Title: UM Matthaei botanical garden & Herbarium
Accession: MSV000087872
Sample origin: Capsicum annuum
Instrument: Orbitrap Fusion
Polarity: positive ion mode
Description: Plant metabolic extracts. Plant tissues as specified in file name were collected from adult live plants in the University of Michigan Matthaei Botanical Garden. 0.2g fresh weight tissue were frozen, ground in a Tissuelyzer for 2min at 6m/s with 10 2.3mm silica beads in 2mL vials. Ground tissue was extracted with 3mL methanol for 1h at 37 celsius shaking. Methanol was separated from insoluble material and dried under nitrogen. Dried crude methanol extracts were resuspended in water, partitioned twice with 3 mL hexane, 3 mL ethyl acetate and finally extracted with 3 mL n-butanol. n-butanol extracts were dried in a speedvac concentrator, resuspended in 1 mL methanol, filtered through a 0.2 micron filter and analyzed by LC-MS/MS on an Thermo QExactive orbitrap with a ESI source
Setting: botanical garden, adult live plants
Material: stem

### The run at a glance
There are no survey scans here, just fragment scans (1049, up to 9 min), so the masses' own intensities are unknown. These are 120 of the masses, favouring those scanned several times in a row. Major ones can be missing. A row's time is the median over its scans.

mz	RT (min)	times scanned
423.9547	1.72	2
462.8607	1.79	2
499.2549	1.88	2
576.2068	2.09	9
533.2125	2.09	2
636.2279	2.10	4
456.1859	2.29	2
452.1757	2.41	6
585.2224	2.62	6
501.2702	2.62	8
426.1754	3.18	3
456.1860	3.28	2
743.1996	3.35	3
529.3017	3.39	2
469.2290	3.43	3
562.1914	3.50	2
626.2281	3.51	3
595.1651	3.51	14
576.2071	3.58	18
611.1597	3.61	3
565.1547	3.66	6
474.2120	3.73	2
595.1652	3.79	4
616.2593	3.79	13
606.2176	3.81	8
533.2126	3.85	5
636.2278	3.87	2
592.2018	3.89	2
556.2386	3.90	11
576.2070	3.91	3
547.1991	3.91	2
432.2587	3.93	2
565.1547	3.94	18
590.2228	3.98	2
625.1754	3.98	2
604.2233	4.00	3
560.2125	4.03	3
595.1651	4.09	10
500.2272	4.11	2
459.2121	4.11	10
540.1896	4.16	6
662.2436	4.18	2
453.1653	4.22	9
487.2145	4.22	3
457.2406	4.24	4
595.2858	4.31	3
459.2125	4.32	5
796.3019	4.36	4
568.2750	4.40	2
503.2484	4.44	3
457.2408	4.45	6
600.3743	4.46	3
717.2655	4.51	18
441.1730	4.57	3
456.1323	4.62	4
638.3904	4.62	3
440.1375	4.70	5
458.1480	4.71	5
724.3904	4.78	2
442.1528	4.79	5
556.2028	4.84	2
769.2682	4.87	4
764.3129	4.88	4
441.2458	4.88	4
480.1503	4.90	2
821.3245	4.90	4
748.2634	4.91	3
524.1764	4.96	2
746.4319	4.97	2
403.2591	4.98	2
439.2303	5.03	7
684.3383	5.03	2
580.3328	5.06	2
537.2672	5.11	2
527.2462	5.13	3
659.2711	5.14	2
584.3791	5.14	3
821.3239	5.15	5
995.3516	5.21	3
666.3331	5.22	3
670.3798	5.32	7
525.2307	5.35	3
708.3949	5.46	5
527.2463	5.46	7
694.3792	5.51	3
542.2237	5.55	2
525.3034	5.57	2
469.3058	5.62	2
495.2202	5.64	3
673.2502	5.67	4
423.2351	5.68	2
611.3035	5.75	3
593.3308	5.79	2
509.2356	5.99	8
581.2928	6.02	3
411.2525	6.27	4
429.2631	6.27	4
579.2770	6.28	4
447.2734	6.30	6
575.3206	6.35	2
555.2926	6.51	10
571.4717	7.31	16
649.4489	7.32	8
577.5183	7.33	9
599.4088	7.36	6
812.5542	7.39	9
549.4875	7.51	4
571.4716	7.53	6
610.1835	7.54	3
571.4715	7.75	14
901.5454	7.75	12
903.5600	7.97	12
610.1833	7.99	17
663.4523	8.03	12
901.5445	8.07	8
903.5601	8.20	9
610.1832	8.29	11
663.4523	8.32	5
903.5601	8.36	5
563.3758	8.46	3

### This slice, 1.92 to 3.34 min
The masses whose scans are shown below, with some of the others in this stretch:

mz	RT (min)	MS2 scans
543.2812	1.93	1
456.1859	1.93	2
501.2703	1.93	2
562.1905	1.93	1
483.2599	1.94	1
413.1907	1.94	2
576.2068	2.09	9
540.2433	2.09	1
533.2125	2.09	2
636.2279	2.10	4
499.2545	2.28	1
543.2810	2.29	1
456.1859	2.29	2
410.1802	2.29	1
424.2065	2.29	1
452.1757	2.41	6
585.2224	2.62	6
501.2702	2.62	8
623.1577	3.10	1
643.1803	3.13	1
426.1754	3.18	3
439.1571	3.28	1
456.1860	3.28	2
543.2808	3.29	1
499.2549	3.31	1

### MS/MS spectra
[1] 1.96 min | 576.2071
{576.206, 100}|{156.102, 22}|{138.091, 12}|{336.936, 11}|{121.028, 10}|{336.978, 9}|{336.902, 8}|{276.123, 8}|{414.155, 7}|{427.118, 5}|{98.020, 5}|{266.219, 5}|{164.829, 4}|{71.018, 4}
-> C28H34NO12+; most likely C28H33NO12 as [M+H]+. No structure assigned. (p = 0.78). Class: Benzene and substituted derivatives. A better scan would help confirm this.
Peak assignments: 576.206 = C28H34NO12+ precursor; 427.118 = C26H19O6+; 414.155 = C22H24NO7+ loss of C6H10O5; 276.123 = C15H18NO4+; 156.102 = C8H14NO2+; 138.091 = C8H12NO+; 121.028 = C7H5O2+

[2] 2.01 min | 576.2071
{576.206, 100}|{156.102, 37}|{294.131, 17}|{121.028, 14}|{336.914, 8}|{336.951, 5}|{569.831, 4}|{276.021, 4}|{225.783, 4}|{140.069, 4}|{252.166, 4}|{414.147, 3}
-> Ion formula probably C28H34NO12+. (p = 0.63).
Peak assignments: 576.206 = C28H34NO12+ precursor; 156.102 = C8H14NO2+; 121.028 = C7H5O2+

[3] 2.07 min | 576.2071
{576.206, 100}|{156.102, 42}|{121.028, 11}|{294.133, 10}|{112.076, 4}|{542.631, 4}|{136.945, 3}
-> Ion formula probably C28H34NO12+. (p = 0.63).
Peak assignments: 576.206 = C28H34NO12+ precursor; 294.133 = C15H20NO5+; 156.102 = C8H14NO2+; 121.028 = C7H5O2+; 112.076 = C6H10NO+

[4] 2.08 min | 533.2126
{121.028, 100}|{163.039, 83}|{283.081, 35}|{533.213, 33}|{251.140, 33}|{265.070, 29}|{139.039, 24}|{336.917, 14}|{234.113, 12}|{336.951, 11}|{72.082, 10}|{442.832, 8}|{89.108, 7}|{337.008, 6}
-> C26H33N2O10+; most likely C26H32N2O10 as [M+H]+. No structure assigned. A better scan would help confirm this. (p = 0.72).
Peak assignments: 533.213 = C26H33N2O10+ precursor; 283.081 = C13H15O7+; 265.070 = C13H13O6+; 251.140 = C13H19N2O3+; 234.113 = C13H16NO3+; 163.039 = C9H7O3+; 139.039 = C7H7O3+; 121.028 = C7H5O2+; 89.108 = C4H13N2+; 72.082 = C4H10N+

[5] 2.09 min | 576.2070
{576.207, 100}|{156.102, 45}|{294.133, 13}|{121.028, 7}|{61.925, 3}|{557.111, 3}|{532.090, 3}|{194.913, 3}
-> Ion formula probably C28H34NO12+. (p = 0.63).
Peak assignments: 576.207 = C28H34NO12+ precursor; 294.133 = C15H20NO5+; 156.102 = C8H14NO2+; 121.028 = C7H5O2+

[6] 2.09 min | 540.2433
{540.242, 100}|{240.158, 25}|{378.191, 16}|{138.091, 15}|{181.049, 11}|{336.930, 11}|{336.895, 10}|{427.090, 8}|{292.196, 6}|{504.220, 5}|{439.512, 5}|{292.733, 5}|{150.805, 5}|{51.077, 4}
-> Ion formula probably C26H38NO11+. (p = 0.61).
Peak assignments: 540.242 = C26H38NO11+ precursor; 378.191 = C20H28NO6+ loss of C6H10O5; 240.158 = C13H22NO3+; 181.049 = C9H9O4+; 138.091 = C8H12NO+

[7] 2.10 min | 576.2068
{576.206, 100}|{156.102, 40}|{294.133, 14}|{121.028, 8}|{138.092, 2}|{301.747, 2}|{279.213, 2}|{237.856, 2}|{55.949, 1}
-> Ion formula probably C28H34NO12+. (p = 0.63).
Peak assignments: 576.206 = C28H34NO12+ precursor; 294.133 = C15H20NO5+; 156.102 = C8H14NO2+; 138.092 = C8H12NO+; 121.028 = C7H5O2+

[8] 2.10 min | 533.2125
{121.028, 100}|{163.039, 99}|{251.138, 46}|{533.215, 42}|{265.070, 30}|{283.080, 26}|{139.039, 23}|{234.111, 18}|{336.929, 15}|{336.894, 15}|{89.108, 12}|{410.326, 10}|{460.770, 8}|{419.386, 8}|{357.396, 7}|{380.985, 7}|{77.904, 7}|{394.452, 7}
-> C26H33N2O10+; most likely C26H32N2O10 as [M+H]+. No structure assigned. A better scan would help confirm this. (p = 0.72).
Peak assignments: 533.215 = C26H33N2O10+ precursor; 283.080 = C13H15O7+; 265.070 = C13H13O6+; 251.138 = C13H19N2O3+; 163.039 = C9H7O3+; 139.039 = C7H7O3+; 121.028 = C7H5O2+; 89.108 = C4H13N2+

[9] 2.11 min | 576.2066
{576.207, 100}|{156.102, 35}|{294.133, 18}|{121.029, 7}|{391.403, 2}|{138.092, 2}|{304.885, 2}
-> Ion formula probably C28H34NO12+. (p = 0.63).
Peak assignments: 576.207 = C28H34NO12+ precursor; 294.133 = C15H20NO5+; 156.102 = C8H14NO2+; 138.092 = C8H12NO+; 121.029 = C7H5O2+

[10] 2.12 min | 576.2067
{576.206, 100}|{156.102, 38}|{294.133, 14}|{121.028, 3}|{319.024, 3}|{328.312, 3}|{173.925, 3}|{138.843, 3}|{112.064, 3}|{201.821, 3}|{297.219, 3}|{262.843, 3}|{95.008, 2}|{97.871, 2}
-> C28H34NO12+; most likely C28H33NO12 as [M+H]+. No structure assigned. (p = 0.76). Class: Benzene and substituted derivatives. A better scan would help confirm this.
Peak assignments: 576.206 = C28H34NO12+ precursor; 294.133 = C15H20NO5+; 156.102 = C8H14NO2+; 121.028 = C7H5O2+

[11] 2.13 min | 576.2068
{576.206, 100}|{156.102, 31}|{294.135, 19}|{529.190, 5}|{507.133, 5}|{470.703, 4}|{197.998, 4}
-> The ion is C28H34NO12+. A better scan would help confirm this.

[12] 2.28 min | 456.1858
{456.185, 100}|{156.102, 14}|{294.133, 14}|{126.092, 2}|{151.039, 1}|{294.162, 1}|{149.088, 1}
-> Ion formula probably C21H30NO10+. A better scan would help confirm this. (p = 0.85).
Peak assignments: 456.185 = C21H30NO10+ precursor; 294.133 = C15H20NO5+ loss of C6H10O5; 156.102 = C8H14NO2+; 151.039 = C8H7O3+

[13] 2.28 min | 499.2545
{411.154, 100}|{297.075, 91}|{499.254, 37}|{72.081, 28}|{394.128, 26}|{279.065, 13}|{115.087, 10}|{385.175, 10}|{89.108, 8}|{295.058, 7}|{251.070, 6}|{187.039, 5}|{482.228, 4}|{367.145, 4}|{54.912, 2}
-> Fragments with one fitting formula: 115.087 C5H11N2O+, 89.108 C4H13N2+. Tentative formulas, best first: C26H35N4O6+ 0.47.

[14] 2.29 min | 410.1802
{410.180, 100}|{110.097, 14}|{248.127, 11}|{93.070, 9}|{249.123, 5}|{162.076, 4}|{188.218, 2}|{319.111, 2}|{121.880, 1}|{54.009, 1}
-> Ion formula probably C20H28NO8+. (p = 0.51).
Peak assignments: 410.180 = C20H28NO8+ precursor; 248.127 = C14H18NO3+ loss of C6H10O5; 162.076 = C6H12NO4+; 110.097 = C7H12N+; 93.070 = C7H9+

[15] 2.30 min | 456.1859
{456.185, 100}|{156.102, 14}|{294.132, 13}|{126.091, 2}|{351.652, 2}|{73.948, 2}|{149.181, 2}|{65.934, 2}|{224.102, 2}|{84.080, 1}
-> Fragments with one fitting formula: 156.102 C8H14NO2+, 126.091 C7H12NO+.

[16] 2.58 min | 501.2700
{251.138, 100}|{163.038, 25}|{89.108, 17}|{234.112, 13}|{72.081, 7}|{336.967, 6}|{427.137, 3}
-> The ion is C26H37N4O6+. (p = 0.97). Class: Cinnamic acids and derivatives.
Peak assignments: 251.138 = C13H19N2O3+; 234.112 = C13H16NO3+; 163.038 = C9H7O3+; 89.108 = C4H13N2+; 72.081 = C4H10N+

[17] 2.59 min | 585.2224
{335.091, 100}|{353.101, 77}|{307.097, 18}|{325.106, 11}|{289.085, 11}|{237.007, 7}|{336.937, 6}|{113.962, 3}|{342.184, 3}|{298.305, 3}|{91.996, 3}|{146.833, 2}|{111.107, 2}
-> Tentative formulas, best first: C33H33N2O8+ 0.42.

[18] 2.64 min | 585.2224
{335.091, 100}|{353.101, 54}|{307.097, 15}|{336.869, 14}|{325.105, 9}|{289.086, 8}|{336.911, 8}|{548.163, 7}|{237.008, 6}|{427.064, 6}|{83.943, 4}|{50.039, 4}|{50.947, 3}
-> Tentative formulas, best first: C29H39NaO9P+ 0.10.

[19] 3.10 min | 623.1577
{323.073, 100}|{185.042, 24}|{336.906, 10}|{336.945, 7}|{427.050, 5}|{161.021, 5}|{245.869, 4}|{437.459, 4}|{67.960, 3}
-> The ion is C26H32NaO16+. (p = 0.99). Class: Organooxygen compounds.
Peak assignments: 427.050 = C17H15O13+ loss of C9H17NaO3; 323.073 = C13H16NaO8+; 185.042 = C6H10NaO5+; 161.021 = C7H6NaO3+

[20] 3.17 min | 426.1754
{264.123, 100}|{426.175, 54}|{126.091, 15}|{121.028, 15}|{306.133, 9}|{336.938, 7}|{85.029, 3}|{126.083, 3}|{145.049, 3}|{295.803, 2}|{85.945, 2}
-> C20H28NO9+; most likely C20H27NO9 as [M+H]+. No structure assigned. (p = 0.88).
Peak assignments: 426.175 = C20H28NO9+ precursor; 306.133 = C16H20NO5+ loss of C4H8O4; 264.123 = C14H18NO4+ loss of C6H10O5; 126.091 = C7H12NO+; 121.028 = C7H5O2+

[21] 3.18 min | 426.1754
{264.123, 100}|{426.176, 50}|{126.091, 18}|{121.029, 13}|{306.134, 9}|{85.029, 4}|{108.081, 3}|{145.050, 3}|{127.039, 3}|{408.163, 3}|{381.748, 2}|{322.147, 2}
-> C20H28NO9+; most likely C20H27NO9 as [M+H]+. No structure assigned. (p = 0.88).
Peak assignments: 426.176 = C20H28NO9+ precursor; 306.134 = C16H20NO5+ loss of C4H8O4; 264.123 = C14H18NO4+ loss of C6H10O5; 126.091 = C7H12NO+; 121.029 = C7H5O2+

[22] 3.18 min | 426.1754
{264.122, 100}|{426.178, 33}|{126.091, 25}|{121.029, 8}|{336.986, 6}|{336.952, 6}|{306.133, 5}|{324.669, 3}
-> C20H28NO9+; most likely C20H27NO9 as [M+H]+. No structure assigned. (p = 0.88).
Peak assignments: 426.178 = C20H28NO9+ precursor; 306.133 = C16H20NO5+ loss of C4H8O4; 264.122 = C14H18NO4+ loss of C6H10O5; 126.091 = C7H12NO+; 121.029 = C7H5O2+

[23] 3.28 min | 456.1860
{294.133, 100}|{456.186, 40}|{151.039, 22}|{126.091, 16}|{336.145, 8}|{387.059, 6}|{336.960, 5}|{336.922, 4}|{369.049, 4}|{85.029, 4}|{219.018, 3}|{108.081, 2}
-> Ion formula probably C21H30NO10+. (p = 0.71).
Peak assignments: 456.186 = C21H30NO10+ precursor; 336.145 = C17H22NO6+ loss of C4H8O4; 294.133 = C15H20NO5+ loss of C6H10O5; 151.039 = C8H7O3+; 126.091 = C7H12NO+

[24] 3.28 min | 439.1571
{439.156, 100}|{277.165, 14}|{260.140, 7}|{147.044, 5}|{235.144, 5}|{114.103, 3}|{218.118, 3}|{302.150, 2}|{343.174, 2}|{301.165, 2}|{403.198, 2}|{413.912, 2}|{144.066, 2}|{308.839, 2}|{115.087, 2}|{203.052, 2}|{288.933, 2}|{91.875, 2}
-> C19H28NaO10+; most likely C19H28O10 as [M+Na]+. No structure assigned. This ion alone may not settle the call. (p = 0.78).
Peak assignments: 439.156 = C19H28NaO10+ precursor; 343.174 = C17H27O7+ loss of C2HNaO3; 302.150 = C18H22O4+•; 301.165 = C15H25O6+ loss of C4H3NaO4; 277.165 = C13H25O6+ loss of C6H3NaO4; 260.140 = C16H20O3+•; 203.052 = C6H12NaO6+; 147.044 = C9H7O2+

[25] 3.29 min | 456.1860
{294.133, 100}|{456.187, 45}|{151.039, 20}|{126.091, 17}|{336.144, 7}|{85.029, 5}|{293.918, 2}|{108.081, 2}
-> Ion formula probably C21H30NO10+. (p = 0.71).
Peak assignments: 456.187 = C21H30NO10+ precursor; 336.144 = C17H22NO6+ loss of C4H8O4; 294.133 = C15H20NO5+ loss of C6H10O5; 151.039 = C8H7O3+; 126.091 = C7H12NO+; 85.029 = C4H5O2+

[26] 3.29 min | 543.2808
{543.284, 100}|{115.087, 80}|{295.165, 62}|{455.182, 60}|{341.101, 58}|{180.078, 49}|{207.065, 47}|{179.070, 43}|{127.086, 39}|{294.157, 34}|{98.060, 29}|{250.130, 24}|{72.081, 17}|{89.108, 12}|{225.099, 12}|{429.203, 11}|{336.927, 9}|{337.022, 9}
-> Fragments with one fitting formula: 127.086 C6H11N2O+, 115.087 C5H11N2O+, 98.060 C5H8NO+. Tentative formulas, best first: C28H39N4O7+ 0.12.

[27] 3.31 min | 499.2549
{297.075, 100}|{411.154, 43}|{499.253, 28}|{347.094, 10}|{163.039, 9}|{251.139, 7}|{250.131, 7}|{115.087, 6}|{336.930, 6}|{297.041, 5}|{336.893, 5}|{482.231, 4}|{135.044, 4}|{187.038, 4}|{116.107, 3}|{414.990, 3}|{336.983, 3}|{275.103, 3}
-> Fragments with one fitting formula: 115.087 C5H11N2O+. Tentative formulas, best first: C26H35N4O6+ 0.36.

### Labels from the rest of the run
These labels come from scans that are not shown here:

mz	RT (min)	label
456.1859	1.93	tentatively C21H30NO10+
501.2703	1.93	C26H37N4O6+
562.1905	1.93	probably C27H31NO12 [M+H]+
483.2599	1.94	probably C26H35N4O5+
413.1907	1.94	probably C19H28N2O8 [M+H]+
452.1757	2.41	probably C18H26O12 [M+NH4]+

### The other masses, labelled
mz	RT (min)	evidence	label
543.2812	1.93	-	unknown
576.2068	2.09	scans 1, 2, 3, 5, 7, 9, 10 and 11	probably C28H33NO12 [M+H]+
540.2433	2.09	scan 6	tentatively C26H38NO11+
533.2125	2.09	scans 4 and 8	probably C26H32N2O10 [M+H]+
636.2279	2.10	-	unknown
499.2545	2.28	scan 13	unknown
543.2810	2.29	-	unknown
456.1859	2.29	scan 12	tentatively C21H30NO10+
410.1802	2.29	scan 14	tentatively C20H28NO8+
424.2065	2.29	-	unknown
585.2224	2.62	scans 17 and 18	unknown
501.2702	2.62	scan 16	C26H37N4O6+
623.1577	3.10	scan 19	C26H32NaO16+
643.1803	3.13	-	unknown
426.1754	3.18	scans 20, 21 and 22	probably C20H27NO9 [M+H]+
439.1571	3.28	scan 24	probably C19H28O10 [M+Na]+
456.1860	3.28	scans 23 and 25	tentatively C21H30NO10+
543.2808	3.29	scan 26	unknown
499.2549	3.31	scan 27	unknown